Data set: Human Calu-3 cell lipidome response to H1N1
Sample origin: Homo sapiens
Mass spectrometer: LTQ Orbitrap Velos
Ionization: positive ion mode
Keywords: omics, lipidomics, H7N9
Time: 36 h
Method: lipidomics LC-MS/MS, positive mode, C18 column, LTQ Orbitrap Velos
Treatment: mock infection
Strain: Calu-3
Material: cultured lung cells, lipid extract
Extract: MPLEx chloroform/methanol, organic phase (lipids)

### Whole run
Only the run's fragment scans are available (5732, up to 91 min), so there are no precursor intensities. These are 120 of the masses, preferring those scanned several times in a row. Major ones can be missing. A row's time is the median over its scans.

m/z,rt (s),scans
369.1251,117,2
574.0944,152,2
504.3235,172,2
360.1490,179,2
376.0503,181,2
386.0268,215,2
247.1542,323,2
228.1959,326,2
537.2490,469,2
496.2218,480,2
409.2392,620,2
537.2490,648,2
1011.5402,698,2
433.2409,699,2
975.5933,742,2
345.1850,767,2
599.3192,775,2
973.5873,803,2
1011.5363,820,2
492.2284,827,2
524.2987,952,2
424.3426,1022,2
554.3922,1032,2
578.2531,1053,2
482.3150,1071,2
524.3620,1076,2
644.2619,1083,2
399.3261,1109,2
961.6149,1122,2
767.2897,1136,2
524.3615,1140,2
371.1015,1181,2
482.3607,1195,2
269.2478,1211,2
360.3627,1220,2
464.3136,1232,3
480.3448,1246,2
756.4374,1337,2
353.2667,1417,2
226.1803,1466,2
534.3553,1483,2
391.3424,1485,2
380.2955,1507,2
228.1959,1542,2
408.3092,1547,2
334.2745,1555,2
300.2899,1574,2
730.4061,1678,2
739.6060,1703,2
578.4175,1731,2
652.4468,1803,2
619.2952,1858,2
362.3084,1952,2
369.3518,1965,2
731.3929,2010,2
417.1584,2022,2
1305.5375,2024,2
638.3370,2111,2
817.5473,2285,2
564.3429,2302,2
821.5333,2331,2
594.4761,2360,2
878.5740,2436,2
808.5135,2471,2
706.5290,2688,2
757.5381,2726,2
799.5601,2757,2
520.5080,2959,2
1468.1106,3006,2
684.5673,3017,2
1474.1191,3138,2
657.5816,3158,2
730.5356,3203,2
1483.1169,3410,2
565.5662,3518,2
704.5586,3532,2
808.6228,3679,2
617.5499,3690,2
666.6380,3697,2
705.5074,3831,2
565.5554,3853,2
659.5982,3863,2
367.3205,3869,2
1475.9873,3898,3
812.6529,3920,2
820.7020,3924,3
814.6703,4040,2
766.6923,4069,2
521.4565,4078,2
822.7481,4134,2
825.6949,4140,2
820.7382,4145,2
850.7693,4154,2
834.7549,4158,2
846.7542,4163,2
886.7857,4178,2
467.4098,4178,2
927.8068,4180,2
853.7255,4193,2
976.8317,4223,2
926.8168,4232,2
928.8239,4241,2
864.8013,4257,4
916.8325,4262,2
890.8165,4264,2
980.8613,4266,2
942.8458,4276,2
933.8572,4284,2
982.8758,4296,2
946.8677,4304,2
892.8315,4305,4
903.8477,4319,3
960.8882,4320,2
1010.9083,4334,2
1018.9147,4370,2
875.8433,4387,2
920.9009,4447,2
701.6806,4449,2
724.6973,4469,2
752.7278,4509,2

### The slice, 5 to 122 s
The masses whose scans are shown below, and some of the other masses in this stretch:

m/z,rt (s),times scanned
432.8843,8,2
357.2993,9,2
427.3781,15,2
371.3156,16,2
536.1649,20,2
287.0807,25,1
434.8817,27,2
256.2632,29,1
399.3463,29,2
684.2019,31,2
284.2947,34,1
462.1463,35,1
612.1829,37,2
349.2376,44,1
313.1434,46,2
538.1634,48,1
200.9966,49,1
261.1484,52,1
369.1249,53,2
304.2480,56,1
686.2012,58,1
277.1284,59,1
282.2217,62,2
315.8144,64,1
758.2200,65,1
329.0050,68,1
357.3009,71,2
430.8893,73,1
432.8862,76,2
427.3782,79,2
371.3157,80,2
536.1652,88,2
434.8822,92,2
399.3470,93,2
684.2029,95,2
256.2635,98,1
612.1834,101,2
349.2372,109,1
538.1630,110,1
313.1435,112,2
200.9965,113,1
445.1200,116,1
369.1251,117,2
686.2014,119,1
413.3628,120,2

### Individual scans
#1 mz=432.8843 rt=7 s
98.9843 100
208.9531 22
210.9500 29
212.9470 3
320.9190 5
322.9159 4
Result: Reads as inorganic or metal-containing ion.

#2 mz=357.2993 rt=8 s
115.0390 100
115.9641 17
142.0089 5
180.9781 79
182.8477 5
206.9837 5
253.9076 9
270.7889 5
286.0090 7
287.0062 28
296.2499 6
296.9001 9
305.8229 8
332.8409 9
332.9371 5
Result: Ion formula C21H41O4+; adduct and structure open. A better scan would help confirm this.

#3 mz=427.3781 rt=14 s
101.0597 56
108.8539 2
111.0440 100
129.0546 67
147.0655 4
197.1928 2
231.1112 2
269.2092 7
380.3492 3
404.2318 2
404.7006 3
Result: Ion C26H51O4+, likely [M+H]+ of C26H50O4; structure open. Class: Fatty Acyls.
Possible structures for C26H50O4 [M+H]+ (probability):
- bis(8-methylnonyl) hexanedioate, CC(C)CCCCCCCOC(=O)CCCCC(=O)OCCCCCCCC(C)C: 0.21
- didecyl hexanedioate, CCCCCCCCCCOC(=O)CCCCC(=O)OCCCCCCCCCC: 0.08
- bis(5-methyl-2-propan-2-ylhexyl) hexanedioate, CC(C)CCC(COC(=O)CCCCC(=O)OCC(CCC(C)C)C(C)C)C(C)C: 0.03
- not listed: 0.68
Assigned peaks:
- 101.0597: C5H9O2+
- 111.0440: C6H7O2+
- 129.0546: C6H9O3+
- 147.0655: C6H11O4+

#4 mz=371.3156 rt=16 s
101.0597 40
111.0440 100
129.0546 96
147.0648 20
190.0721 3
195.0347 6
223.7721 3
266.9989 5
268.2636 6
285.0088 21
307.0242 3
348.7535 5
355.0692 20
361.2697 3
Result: Ion C22H43O4+, likely [M+H]+ of C22H42O4; structure open. Class: Fatty Acyls.
Assigned peaks:
- 101.0597: C5H9O2+
- 111.0440: C6H7O2+
- 129.0546: C6H9O3+
- 147.0648: C6H11O4+

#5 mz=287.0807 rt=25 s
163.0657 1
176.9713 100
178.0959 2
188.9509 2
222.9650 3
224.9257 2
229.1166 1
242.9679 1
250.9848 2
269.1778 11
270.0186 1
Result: Tentative formulas, best first: C9H21O6P2+, score 0.27; C10H15N4O4S+, score 0.08. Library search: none.

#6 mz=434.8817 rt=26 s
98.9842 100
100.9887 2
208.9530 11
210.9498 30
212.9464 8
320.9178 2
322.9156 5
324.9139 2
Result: Reads as inorganic or metal-containing ion.

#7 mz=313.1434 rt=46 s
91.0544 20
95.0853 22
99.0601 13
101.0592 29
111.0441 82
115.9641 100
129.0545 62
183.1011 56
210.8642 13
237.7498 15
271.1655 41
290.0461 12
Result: Tentative composition C19H21O4+.
Assigned peaks:
- 91.0544: C7H7+
- 95.0853: C7H11+
- 101.0592: C5H9O2+
- 111.0441: C6H7O2+
- 129.0545: C6H9O3+
- 183.1011: C10H15O3+

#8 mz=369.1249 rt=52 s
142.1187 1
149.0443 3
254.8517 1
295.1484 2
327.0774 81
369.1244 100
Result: Tentatively 2-Isopropylphenyl diphenyl phosphate, CC(C)c1ccccc1OP(=O)(Oc1ccccc1)Oc1ccccc1 (C21H21O4P, [M+H]+).
Possible structures for C21H21O4P [M+H]+ (probability):
- 2-Isopropylphenyl diphenyl phosphate, CC(C)c1ccccc1OP(=O)(Oc1ccccc1)Oc1ccccc1: 0.67
- diphenyl (4-propan-2-ylphenyl) phosphate, CC(C)c1ccc(OP(=O)(Oc2ccccc2)Oc2ccccc2)cc1: 0.08
- diphenyl (3-propan-2-ylphenyl) phosphate, CC(C)c1cccc(OP(=O)(Oc2ccccc2)Oc2ccccc2)c1: 0.03
- not listed: 0.22
Assigned peaks:
- 327.0774: C18H16O4P+ loss of C3H6
- 369.1244: C21H22O4P+ precursor

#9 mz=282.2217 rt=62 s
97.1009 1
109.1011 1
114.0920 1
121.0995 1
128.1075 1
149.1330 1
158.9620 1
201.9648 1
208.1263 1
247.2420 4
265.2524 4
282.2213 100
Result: Low-mass fragments fit 149.1330 C11H17+, 109.1011 C8H13+, 97.1009 C7H13+. No confident formula. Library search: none.

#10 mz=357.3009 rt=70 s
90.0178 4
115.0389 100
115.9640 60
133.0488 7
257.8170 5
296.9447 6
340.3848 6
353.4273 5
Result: Ion C21H41O4+, likely [M+H]+ of C21H40O4; structure open. Class: Fatty Acyls. A better scan would help confirm this.
Assigned peaks:
- 115.0389: C5H7O3+
- 133.0488: C5H9O4+

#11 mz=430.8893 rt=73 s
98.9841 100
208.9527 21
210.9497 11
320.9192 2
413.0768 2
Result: Reads as inorganic or metal-containing ion.

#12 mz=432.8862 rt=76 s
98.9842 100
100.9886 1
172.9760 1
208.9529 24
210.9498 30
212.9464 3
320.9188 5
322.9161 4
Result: Reads as inorganic or metal-containing ion.

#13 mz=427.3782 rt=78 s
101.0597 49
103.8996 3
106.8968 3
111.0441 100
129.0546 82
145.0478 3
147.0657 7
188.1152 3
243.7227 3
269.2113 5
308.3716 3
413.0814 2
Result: Ion C26H51O4+, likely [M+H]+ of C26H50O4; structure open. Class: Fatty Acyls.
Possible structures for C26H50O4 [M+H]+ (probability):
- bis(8-methylnonyl) hexanedioate, CC(C)CCCCCCCOC(=O)CCCCC(=O)OCCCCCCCC(C)C: 0.21
- didecyl hexanedioate, CCCCCCCCCCOC(=O)CCCCC(=O)OCCCCCCCCCC: 0.08
- bis(5-methyl-2-propan-2-ylhexyl) hexanedioate, CC(C)CCC(COC(=O)CCCCC(=O)OCC(CCC(C)C)C(C)C)C(C)C: 0.03
- not listed: 0.68
Assigned peaks:
- 101.0597: C5H9O2+
- 111.0441: C6H7O2+
- 129.0546: C6H9O3+
- 147.0657: C6H11O4+
- 269.2113: C16H29O3+

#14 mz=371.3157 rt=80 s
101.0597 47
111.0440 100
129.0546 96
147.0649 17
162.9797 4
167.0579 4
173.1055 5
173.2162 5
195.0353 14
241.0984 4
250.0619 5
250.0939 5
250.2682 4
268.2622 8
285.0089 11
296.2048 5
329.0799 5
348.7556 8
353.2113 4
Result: [M+H]+ of C22H42O4, probably Di(2-ethylhexyl) adipate, CCCCC(CC)COC(=O)CCCCC(=O)OCC(CC)CCCC. Class: Fatty Acyls. A better scan would help confirm this.
Possible structures for C22H42O4 [M+H]+ (probability):
- Di(2-ethylhexyl) adipate, CCCCC(CC)COC(=O)CCCCC(=O)OCC(CC)CCCC: 0.70
- Dioctyl adipate, CCCCCCCCOC(=O)CCCCC(=O)OCCCCCCCC: 0.06
- not listed: 0.24
Assigned peaks:
- 101.0597: C5H9O2+
- 111.0440: C6H7O2+
- 129.0546: C6H9O3+
- 147.0649: C6H11O4+

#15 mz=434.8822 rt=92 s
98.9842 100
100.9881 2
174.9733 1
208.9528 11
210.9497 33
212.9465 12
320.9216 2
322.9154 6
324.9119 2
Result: Reads as inorganic or metal-containing ion.

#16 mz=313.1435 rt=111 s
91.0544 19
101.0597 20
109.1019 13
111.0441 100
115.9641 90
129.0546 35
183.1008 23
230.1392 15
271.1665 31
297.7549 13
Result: Tentative composition C19H21O4+.
Assigned peaks:
- 91.0544: C7H7+
- 101.0597: C5H9O2+
- 109.1019: C8H13+
- 111.0441: C6H7O2+
- 129.0546: C6H9O3+
- 183.1008: C10H15O3+

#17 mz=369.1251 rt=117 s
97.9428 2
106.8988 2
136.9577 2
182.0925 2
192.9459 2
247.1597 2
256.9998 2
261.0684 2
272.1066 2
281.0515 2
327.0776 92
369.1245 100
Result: Likely 2-Isopropylphenyl diphenyl phosphate, CC(C)c1ccccc1OP(=O)(Oc1ccccc1)Oc1ccccc1 or a close isomer (C21H21O4P, [M+H]+).
Possible structures for C21H21O4P [M+H]+ (probability):
- 2-Isopropylphenyl diphenyl phosphate, CC(C)c1ccccc1OP(=O)(Oc1ccccc1)Oc1ccccc1: 0.17
- not listed: 0.83
Assigned peaks:
- 327.0776: C18H16O4P+ loss of C3H6
- 369.1245: C21H22O4P+ precursor

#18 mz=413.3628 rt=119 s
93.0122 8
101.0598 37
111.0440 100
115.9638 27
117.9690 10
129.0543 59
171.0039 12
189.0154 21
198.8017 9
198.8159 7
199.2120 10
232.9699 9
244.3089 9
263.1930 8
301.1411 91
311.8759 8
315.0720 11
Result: Ion C25H49O4+, likely [M+H]+ of C25H48O4; structure open. Class: Fatty Acyls.
Assigned peaks:
- 101.0598: C5H9O2+
- 111.0440: C6H7O2+
- 129.0543: C6H9O3+

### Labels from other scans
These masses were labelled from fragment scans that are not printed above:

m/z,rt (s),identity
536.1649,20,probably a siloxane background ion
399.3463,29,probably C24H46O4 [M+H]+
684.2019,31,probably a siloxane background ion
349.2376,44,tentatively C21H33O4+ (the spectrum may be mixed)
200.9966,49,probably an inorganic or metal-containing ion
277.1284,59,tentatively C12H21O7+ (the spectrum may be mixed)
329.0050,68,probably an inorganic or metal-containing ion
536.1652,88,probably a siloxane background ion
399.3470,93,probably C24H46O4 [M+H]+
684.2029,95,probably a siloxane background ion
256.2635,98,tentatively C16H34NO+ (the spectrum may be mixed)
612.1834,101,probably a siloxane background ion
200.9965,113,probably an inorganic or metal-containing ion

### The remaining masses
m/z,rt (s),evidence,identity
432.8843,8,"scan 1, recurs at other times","probably an inorganic or metal-containing ion (perhaps background, or a peak's tail)"
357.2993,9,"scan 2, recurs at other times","probably C21H41O4+ (perhaps background, or a peak's tail)"
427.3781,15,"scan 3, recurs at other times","probably C26H50O4 [M+H]+ (perhaps background, or a peak's tail)"
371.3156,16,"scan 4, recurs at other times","probably C22H42O4 [M+H]+ (perhaps background, or a peak's tail)"
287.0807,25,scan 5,unassigned
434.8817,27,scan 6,probably an inorganic or metal-containing ion
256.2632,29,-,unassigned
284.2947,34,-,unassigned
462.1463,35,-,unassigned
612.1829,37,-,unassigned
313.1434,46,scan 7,tentatively C19H21O4+
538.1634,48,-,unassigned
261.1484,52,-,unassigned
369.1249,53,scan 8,"tentatively 2-Isopropylphenyl diphenyl phosphate, C21H21O4P [M+H]+, usually a lab contaminant"
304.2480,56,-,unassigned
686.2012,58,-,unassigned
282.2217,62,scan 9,unassigned
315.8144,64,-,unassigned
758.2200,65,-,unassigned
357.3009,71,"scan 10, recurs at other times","probably C21H40O4 [M+H]+ (perhaps background, or a peak's tail)"
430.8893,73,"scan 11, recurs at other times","probably an inorganic or metal-containing ion (perhaps background, or a peak's tail)"
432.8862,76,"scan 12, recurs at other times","probably an inorganic or metal-containing ion (perhaps background, or a peak's tail)"
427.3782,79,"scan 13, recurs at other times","probably C26H50O4 [M+H]+ (perhaps background, or a peak's tail)"
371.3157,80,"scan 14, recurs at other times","likely Di(2-ethylhexyl) adipate, C22H42O4 [M+H]+, usually a lab contaminant (perhaps background, or a peak's tail)"
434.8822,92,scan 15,probably an inorganic or metal-containing ion
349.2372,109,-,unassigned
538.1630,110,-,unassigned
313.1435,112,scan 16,tentatively C19H21O4+
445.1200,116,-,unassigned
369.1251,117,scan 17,"likely 2-Isopropylphenyl diphenyl phosphate or an isomer, C21H21O4P [M+H]+, usually a lab contaminant"
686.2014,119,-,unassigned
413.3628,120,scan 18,probably C25H48O4 [M+H]+